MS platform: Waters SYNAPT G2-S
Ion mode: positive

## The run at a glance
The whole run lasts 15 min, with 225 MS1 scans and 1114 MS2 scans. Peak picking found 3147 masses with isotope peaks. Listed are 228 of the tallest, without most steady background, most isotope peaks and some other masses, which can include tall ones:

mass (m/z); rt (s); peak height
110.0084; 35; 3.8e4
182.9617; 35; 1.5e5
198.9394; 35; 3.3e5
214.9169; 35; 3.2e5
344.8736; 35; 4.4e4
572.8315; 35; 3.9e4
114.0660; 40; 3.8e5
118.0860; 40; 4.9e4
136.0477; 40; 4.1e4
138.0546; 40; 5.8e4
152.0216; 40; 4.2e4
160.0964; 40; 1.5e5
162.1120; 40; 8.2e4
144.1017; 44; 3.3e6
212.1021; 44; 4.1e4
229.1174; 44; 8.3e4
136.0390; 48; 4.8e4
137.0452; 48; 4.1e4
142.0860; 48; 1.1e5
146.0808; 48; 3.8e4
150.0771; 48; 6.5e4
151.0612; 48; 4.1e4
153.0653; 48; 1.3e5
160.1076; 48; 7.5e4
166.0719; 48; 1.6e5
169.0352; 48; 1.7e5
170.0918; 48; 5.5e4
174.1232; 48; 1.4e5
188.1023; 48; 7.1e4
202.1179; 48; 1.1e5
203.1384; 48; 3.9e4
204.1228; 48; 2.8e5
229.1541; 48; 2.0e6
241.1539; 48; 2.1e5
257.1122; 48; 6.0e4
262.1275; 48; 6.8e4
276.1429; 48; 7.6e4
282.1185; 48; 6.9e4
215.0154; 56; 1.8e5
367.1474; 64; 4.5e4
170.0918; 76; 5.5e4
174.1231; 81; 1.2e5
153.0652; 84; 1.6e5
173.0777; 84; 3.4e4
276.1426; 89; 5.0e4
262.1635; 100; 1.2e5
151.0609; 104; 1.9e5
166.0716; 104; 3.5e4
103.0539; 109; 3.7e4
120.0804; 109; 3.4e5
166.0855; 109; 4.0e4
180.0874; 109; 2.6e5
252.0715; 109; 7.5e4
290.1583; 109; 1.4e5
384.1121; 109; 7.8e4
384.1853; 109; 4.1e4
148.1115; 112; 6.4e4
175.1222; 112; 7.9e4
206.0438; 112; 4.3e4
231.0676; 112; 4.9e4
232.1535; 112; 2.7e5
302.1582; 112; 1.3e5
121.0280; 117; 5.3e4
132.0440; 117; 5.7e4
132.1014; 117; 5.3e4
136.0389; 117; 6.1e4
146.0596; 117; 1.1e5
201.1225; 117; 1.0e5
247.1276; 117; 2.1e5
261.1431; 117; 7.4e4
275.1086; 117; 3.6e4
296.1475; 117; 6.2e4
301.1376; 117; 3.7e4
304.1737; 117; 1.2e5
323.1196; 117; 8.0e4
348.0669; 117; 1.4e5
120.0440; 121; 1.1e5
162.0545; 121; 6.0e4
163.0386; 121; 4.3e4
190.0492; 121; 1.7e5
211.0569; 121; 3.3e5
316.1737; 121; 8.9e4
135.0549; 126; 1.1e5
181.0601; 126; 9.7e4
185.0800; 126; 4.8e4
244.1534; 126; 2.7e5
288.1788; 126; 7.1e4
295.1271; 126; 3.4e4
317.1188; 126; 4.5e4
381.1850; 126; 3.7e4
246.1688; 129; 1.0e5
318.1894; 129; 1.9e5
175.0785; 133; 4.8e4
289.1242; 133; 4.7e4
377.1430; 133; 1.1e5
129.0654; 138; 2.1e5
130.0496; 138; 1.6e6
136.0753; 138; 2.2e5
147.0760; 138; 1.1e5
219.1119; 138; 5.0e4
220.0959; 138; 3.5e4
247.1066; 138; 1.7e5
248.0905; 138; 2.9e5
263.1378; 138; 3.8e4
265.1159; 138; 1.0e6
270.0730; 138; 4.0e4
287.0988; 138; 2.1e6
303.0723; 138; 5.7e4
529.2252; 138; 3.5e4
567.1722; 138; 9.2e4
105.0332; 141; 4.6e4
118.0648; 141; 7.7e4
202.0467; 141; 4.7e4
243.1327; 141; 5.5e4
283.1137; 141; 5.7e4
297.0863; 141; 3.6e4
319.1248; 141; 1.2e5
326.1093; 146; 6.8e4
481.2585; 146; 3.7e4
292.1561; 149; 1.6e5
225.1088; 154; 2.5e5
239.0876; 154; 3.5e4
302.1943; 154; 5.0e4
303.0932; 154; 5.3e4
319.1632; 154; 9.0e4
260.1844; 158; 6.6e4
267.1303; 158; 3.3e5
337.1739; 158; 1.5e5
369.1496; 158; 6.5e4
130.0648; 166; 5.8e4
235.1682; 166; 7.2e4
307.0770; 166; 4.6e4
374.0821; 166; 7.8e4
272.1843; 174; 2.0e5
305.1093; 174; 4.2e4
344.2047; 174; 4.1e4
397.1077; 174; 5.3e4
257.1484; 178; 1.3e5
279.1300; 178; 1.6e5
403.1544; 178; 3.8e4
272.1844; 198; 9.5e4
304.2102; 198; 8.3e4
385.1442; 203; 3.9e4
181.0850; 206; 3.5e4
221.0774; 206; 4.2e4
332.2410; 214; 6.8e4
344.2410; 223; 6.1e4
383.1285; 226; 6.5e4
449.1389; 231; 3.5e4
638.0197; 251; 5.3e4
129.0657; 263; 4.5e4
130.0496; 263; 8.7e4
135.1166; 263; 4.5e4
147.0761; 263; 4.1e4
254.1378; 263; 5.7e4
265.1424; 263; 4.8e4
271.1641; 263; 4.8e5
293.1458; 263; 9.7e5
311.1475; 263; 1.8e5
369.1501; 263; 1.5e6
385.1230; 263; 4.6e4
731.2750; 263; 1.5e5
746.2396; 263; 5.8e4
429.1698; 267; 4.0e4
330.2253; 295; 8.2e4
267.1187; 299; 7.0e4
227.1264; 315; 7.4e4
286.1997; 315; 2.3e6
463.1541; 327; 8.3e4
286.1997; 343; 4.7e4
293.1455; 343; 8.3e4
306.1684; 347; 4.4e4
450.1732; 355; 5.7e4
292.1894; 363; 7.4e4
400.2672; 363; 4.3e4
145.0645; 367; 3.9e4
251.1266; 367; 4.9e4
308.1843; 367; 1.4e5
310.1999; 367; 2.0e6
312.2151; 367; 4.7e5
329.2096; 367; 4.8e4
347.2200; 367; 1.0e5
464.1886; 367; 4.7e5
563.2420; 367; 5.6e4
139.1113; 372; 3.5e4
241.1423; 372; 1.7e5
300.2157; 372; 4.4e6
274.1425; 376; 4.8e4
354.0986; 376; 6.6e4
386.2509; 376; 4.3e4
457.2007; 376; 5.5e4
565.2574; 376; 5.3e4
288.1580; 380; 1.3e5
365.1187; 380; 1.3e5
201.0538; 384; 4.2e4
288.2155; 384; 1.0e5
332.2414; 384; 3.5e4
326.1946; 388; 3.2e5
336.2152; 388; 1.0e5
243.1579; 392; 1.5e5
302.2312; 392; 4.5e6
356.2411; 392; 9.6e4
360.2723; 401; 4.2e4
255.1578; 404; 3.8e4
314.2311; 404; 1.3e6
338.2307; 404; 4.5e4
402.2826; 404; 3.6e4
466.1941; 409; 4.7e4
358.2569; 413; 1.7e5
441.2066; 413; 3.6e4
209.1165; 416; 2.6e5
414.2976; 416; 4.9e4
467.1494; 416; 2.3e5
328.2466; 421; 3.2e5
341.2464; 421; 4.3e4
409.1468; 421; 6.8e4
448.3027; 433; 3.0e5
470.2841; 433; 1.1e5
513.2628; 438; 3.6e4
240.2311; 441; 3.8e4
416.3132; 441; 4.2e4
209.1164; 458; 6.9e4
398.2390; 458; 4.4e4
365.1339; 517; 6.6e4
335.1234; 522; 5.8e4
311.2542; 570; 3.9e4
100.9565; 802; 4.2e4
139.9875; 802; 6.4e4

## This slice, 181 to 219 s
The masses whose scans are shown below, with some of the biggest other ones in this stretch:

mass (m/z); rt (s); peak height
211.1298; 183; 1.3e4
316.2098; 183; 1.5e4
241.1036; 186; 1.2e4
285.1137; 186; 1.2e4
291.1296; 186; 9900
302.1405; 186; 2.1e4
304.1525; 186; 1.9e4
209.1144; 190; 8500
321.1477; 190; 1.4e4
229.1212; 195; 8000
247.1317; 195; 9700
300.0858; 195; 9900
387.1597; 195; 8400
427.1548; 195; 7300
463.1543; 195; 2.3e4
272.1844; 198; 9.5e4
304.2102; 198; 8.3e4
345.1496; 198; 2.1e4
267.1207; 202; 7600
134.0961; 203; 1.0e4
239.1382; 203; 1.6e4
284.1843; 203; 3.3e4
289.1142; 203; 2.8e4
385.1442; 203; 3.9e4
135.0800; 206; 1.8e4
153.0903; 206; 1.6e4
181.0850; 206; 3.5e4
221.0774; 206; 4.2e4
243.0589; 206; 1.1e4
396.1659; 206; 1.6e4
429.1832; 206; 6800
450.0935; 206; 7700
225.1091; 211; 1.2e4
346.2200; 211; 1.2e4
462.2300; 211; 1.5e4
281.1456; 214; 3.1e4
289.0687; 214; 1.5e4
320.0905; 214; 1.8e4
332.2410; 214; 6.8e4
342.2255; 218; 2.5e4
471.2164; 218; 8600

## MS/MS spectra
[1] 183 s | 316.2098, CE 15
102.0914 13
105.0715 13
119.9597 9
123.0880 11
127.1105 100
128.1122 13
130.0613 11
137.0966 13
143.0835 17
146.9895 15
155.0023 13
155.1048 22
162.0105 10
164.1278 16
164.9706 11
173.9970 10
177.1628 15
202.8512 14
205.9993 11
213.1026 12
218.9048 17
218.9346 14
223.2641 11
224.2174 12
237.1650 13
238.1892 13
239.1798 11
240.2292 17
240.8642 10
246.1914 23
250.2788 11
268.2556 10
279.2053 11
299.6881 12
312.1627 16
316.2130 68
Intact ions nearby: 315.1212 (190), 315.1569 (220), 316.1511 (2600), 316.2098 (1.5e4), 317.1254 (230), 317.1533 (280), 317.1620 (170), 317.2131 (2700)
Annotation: Tentative composition C16H30NO5+. This scan alone may not settle the call. Some main peaks are unassigned, so the spectrum may be mixed.

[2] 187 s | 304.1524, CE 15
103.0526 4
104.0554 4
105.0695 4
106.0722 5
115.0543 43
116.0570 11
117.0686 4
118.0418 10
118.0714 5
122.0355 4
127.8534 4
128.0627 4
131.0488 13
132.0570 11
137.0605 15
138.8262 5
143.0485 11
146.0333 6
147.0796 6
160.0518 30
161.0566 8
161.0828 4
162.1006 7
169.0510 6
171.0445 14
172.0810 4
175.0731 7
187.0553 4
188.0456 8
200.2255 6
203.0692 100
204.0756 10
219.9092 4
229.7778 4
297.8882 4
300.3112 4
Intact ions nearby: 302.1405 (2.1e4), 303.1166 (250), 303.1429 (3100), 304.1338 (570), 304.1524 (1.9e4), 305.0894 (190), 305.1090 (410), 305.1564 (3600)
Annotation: Tentative composition C17H22NO4+.
Assigned peaks:
- 203.0692 C12H11O3+
- 171.0445 C11H7O2+
- 169.0510 C8H9O4+
- 147.0796 C10H11O+
- 143.0485 C10H7O+
- 137.0605 C8H9O2+
- 131.0488 C9H7O+
- 117.0686 C9H9+
- 115.0543 C9H7+

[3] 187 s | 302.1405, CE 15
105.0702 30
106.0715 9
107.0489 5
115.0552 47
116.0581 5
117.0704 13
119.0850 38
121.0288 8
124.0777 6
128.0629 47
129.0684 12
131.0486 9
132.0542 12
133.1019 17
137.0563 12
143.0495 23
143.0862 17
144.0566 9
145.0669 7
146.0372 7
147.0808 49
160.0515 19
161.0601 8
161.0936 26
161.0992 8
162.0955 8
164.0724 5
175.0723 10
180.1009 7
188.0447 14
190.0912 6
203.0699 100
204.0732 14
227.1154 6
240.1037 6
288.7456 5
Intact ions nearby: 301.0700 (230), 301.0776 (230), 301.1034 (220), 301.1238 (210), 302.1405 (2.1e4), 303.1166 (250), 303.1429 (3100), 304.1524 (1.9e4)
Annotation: Tentative composition C17H20NO4+. This scan alone may not settle the call.
Assigned peaks:
- 240.1037 C15H14NO2+ (loss of C2H6O2)
- 203.0699 C12H11O3+ (loss of C5H9NO)
- 180.1009 C10H14NO2+
- 161.0601 C10H9O2+
- 147.0808 C10H11O+
- 143.0862 C11H11+
- 143.0495 C10H7O+
- 133.1019 C10H13+
- 131.0486 C9H7O+
- 121.0288 C7H5O2+
- 119.0850 C9H11+
- 117.0704 C9H9+
- 115.0552 C9H7+
- 107.0489 C7H7O+
- 105.0702 C8H9+

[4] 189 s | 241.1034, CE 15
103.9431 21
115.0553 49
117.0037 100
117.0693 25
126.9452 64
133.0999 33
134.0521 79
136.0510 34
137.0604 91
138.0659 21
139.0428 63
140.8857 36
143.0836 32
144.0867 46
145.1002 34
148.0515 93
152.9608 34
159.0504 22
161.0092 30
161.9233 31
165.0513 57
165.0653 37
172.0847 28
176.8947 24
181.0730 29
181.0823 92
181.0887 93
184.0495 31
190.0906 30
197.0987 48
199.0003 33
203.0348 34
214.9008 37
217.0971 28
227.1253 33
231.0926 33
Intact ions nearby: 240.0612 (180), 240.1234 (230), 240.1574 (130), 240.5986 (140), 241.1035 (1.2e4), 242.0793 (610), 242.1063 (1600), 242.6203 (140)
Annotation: Precursor loses C2H4O2 to 181.0823.

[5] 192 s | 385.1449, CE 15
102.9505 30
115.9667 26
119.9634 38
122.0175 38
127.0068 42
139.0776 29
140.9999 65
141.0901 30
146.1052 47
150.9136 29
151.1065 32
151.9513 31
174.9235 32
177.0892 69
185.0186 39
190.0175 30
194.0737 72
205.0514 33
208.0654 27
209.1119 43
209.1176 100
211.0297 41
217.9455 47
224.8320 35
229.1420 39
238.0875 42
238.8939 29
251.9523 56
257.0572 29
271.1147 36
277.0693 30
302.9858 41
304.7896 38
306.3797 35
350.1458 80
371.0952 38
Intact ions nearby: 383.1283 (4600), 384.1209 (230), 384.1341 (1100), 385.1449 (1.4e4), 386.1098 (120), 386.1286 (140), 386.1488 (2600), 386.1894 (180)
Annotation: Precursor loses C6H8O6 to 209.1119. Small ions: 151.1065 C5H15N2O3+.

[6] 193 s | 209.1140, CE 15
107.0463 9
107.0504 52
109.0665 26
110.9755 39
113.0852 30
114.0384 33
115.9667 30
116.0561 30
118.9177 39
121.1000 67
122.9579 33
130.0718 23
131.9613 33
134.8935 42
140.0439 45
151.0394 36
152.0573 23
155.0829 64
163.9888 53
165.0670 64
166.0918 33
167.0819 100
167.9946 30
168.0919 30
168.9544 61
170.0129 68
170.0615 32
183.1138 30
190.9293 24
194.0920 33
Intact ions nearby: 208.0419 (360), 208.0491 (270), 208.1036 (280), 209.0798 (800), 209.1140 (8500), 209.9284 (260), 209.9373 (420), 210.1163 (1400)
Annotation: Precursor loses 3 H2O to 155.0829.

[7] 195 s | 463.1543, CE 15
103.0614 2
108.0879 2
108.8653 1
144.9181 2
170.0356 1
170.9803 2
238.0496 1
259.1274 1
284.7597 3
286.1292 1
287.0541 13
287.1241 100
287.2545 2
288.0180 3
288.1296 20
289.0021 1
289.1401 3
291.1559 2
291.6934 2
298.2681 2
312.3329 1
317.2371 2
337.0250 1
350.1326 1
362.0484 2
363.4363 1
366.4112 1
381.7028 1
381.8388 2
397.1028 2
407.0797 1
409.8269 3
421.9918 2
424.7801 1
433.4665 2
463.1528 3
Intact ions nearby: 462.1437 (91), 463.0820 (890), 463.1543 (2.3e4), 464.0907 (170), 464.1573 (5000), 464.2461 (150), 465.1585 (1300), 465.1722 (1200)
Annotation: Likely formula C21H28O10 ([M+Na]+, ion C21H28NaO10+). This scan alone may not settle the call.
Assigned peaks:
- 463.1528 C21H28NaO10+ (precursor)
- 287.1241 C15H20NaO4+
- 287.0541 C13H12NaO6+
Structure candidates for C21H28O10 [M+Na]+, most likely first:
- gamma-CEHC glucuronide, Cc1c(OC2OC(C(=O)O)C(O)C(O)C2O)cc2c(c1C)OC(C)(CCC(=O)O)CC2 (36%)
- something else (64%)

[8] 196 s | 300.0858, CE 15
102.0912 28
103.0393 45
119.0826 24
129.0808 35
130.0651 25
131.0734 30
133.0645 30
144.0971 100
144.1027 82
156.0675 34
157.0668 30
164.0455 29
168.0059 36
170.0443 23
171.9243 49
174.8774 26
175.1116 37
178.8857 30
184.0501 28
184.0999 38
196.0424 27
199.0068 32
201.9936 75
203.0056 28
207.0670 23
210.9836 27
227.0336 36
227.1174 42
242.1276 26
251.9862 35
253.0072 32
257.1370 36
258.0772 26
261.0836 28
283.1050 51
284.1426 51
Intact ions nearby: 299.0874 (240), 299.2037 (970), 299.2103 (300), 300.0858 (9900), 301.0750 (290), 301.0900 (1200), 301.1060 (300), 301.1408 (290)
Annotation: Precursor loses C2H2O to 258.0772. Small ions: 130.0651 C9H8N+, 103.0393 C4H7O3+.

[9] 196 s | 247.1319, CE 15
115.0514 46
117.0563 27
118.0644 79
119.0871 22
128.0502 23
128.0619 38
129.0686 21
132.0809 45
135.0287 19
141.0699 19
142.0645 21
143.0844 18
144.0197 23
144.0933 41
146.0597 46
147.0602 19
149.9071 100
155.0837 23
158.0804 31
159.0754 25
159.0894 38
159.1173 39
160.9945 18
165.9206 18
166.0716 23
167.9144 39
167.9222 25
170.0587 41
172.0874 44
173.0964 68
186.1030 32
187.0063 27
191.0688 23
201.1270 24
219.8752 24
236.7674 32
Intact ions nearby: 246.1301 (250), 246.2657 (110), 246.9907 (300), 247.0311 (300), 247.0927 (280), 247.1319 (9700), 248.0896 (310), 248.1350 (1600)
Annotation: Tentative composition C15H19O3+. Some main peaks are unassigned, so the spectrum may be mixed.

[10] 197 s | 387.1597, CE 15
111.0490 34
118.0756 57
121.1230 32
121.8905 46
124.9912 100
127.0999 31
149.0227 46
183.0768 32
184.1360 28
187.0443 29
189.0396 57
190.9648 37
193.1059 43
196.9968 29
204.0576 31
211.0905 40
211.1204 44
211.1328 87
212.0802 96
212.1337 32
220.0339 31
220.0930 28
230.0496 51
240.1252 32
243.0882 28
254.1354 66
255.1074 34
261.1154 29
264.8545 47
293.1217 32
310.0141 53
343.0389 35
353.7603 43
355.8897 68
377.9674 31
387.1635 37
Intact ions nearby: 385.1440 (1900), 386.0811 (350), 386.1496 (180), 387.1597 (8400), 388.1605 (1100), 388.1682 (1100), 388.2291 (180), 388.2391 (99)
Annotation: Ion formula C16H28NaO9+; adduct and structure open. This scan alone may not settle the call. Some main peaks are unassigned, so the spectrum may be mixed.

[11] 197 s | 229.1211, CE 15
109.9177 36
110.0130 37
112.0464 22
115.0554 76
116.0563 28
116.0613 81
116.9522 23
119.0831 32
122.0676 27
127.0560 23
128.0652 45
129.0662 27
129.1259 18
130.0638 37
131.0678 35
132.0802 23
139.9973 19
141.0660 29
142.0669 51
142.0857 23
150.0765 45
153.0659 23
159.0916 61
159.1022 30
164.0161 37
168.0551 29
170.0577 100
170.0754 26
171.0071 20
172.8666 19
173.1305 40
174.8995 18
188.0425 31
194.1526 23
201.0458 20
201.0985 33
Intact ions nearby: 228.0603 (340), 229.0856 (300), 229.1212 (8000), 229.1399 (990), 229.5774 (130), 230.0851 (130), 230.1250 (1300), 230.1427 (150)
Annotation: Tentative composition C15H17O2+. This scan alone may not settle the call. Some main peaks are unassigned, so the spectrum may be mixed.

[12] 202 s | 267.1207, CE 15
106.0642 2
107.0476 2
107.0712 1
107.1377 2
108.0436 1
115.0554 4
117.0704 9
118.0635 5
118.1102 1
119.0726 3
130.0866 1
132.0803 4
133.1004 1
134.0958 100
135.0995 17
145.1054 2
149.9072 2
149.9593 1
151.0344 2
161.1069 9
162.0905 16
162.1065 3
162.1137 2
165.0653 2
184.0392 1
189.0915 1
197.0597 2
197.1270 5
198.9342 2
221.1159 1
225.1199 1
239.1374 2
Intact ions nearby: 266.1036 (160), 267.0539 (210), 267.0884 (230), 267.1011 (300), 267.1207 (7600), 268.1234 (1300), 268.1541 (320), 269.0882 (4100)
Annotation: Tentative composition C14H19O5+. This scan alone may not settle the call. Some main peaks are unassigned, so the spectrum may be mixed.

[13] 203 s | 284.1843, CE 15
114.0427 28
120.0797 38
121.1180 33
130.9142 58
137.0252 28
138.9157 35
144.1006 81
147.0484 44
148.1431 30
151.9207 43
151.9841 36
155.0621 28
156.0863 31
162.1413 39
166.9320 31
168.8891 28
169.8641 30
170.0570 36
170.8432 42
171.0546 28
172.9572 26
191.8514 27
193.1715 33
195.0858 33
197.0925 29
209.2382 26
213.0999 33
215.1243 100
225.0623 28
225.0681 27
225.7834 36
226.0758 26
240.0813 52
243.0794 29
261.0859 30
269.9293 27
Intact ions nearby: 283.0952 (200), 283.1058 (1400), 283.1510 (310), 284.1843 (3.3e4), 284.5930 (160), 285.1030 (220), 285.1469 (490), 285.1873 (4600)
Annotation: Tentative composition C15H26NO4+. This scan alone may not settle the call. Some main peaks are unassigned, so the spectrum may be mixed.

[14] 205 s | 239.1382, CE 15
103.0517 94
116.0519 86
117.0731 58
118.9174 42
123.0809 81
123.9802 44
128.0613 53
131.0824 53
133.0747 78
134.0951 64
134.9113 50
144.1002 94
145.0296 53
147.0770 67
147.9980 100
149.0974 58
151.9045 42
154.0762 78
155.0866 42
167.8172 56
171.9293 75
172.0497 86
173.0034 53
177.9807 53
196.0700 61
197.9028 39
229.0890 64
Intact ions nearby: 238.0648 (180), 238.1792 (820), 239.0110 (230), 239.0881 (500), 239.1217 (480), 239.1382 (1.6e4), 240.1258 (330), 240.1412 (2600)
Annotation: Ion formula C12H19N2O3+; adduct and structure open. This scan alone may not settle the call. Some main peaks are unassigned, so the spectrum may be mixed.

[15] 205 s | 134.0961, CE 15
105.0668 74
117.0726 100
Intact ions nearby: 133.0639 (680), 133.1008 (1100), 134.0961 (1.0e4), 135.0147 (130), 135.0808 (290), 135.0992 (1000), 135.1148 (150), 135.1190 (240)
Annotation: Ion formula C9H12N+; adduct and structure open. This scan alone may not settle the call.

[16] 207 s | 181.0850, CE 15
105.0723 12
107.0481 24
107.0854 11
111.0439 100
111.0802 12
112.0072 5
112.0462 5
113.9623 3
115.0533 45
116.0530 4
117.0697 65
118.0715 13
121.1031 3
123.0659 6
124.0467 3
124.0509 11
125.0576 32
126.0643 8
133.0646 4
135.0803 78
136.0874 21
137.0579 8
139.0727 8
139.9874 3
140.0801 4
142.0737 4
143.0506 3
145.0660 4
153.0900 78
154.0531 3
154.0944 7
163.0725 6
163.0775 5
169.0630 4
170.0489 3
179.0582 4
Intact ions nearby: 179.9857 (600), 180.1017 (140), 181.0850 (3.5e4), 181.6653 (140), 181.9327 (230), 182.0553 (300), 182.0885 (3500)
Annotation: Likely formula C10H12O3 ([M+H]+, ion C10H13O3+).
Assigned peaks:
- 153.0900 C9H13O2+ (loss of CO)
- 135.0803 C9H11O+ (loss of CH2O2)
- 117.0697 C9H9+ (loss of CH2O2 + H2O)
- 115.0533 C9H7+
- 111.0802 C7H11O+ (loss of C3H2O2)
- 111.0439 C6H7O2+ (loss of C4H6O)
- 107.0854 C8H11+ (loss of C2H2O3)
- 107.0481 C7H7O+ (loss of C3H6O2)

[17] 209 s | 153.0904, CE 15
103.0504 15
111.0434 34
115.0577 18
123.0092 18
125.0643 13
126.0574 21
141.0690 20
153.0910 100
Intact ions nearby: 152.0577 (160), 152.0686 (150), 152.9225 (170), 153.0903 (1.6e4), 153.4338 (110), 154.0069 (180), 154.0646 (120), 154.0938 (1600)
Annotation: Comes out with scan 16, which has this ion among its fragments, so it may be a piece broken off in the ion source. Going by this scan only: Ion formula C9H13O2+; adduct and structure open. This scan alone may not settle the call.

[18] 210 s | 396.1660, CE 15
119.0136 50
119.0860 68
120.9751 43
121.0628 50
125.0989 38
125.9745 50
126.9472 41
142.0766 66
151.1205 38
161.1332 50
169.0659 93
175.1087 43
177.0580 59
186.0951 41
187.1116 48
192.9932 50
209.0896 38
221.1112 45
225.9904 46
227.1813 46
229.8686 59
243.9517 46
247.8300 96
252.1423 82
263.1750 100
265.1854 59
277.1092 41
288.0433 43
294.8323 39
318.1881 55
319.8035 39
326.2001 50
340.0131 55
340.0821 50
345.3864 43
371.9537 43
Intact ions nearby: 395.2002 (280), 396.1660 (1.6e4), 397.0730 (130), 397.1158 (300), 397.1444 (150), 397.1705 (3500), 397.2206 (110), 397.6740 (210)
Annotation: Tentative composition C16H30NO8S+. This scan alone may not settle the call.

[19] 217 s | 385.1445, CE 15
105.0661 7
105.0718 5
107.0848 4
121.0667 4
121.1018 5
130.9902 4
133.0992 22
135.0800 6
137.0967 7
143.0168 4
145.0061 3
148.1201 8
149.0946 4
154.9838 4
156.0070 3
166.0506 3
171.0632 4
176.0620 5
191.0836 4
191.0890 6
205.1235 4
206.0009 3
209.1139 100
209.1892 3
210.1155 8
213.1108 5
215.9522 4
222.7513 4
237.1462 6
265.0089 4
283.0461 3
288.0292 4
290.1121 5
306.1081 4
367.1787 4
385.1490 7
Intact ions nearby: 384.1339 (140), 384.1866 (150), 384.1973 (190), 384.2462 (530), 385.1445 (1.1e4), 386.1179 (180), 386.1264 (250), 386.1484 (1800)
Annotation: Likely formula C16H26O9 ([M+Na]+, ion C16H26NaO9+). This scan alone may not settle the call.
Assigned peaks:
- 385.1490 C16H26NaO9+ (precursor)
- 237.1462 C12H22NaO3+
- 209.1139 C10H18NaO3+
- 171.0632 C6H12NaO4+
- 149.0946 C8H14NaO+
- 137.0967 C9H13O+
- 135.0800 C9H11O+
- 121.1018 C9H13+
- 107.0848 C8H11+

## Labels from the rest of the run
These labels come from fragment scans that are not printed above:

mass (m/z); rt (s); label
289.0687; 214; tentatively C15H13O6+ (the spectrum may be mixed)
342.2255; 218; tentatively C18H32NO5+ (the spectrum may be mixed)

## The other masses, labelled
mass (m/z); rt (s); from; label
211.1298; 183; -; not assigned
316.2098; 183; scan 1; tentatively C16H30NO5+ (the spectrum may be mixed)
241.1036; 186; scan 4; not assigned
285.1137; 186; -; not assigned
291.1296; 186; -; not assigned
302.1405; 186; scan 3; tentatively C17H20NO4+
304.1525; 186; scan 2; tentatively C17H22NO4+
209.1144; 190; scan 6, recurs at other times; not assigned (perhaps background, or a peak's tail)
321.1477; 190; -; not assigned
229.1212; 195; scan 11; tentatively C15H17O2+ (the spectrum may be mixed)
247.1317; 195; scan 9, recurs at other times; tentatively C15H19O3+ (the spectrum may be mixed) (perhaps background, or a peak's tail)
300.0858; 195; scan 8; not assigned
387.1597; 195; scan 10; probably C16H28NaO9+ (the spectrum may be mixed)
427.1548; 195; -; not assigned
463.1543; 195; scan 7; probably C21H28O10 [M+Na]+
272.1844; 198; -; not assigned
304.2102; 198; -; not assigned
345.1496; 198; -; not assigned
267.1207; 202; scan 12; tentatively C14H19O5+ (the spectrum may be mixed)
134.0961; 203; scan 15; probably C9H12N+
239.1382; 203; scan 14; probably C12H19N2O3+ (the spectrum may be mixed)
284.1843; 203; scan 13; tentatively C15H26NO4+ (the spectrum may be mixed)
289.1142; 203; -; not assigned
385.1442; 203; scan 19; probably C16H26O9 [M+Na]+
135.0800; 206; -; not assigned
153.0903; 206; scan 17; probably C9H13O2+
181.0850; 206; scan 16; probably C10H12O3 [M+H]+
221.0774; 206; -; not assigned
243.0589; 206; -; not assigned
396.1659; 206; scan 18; tentatively C16H30NO8S+
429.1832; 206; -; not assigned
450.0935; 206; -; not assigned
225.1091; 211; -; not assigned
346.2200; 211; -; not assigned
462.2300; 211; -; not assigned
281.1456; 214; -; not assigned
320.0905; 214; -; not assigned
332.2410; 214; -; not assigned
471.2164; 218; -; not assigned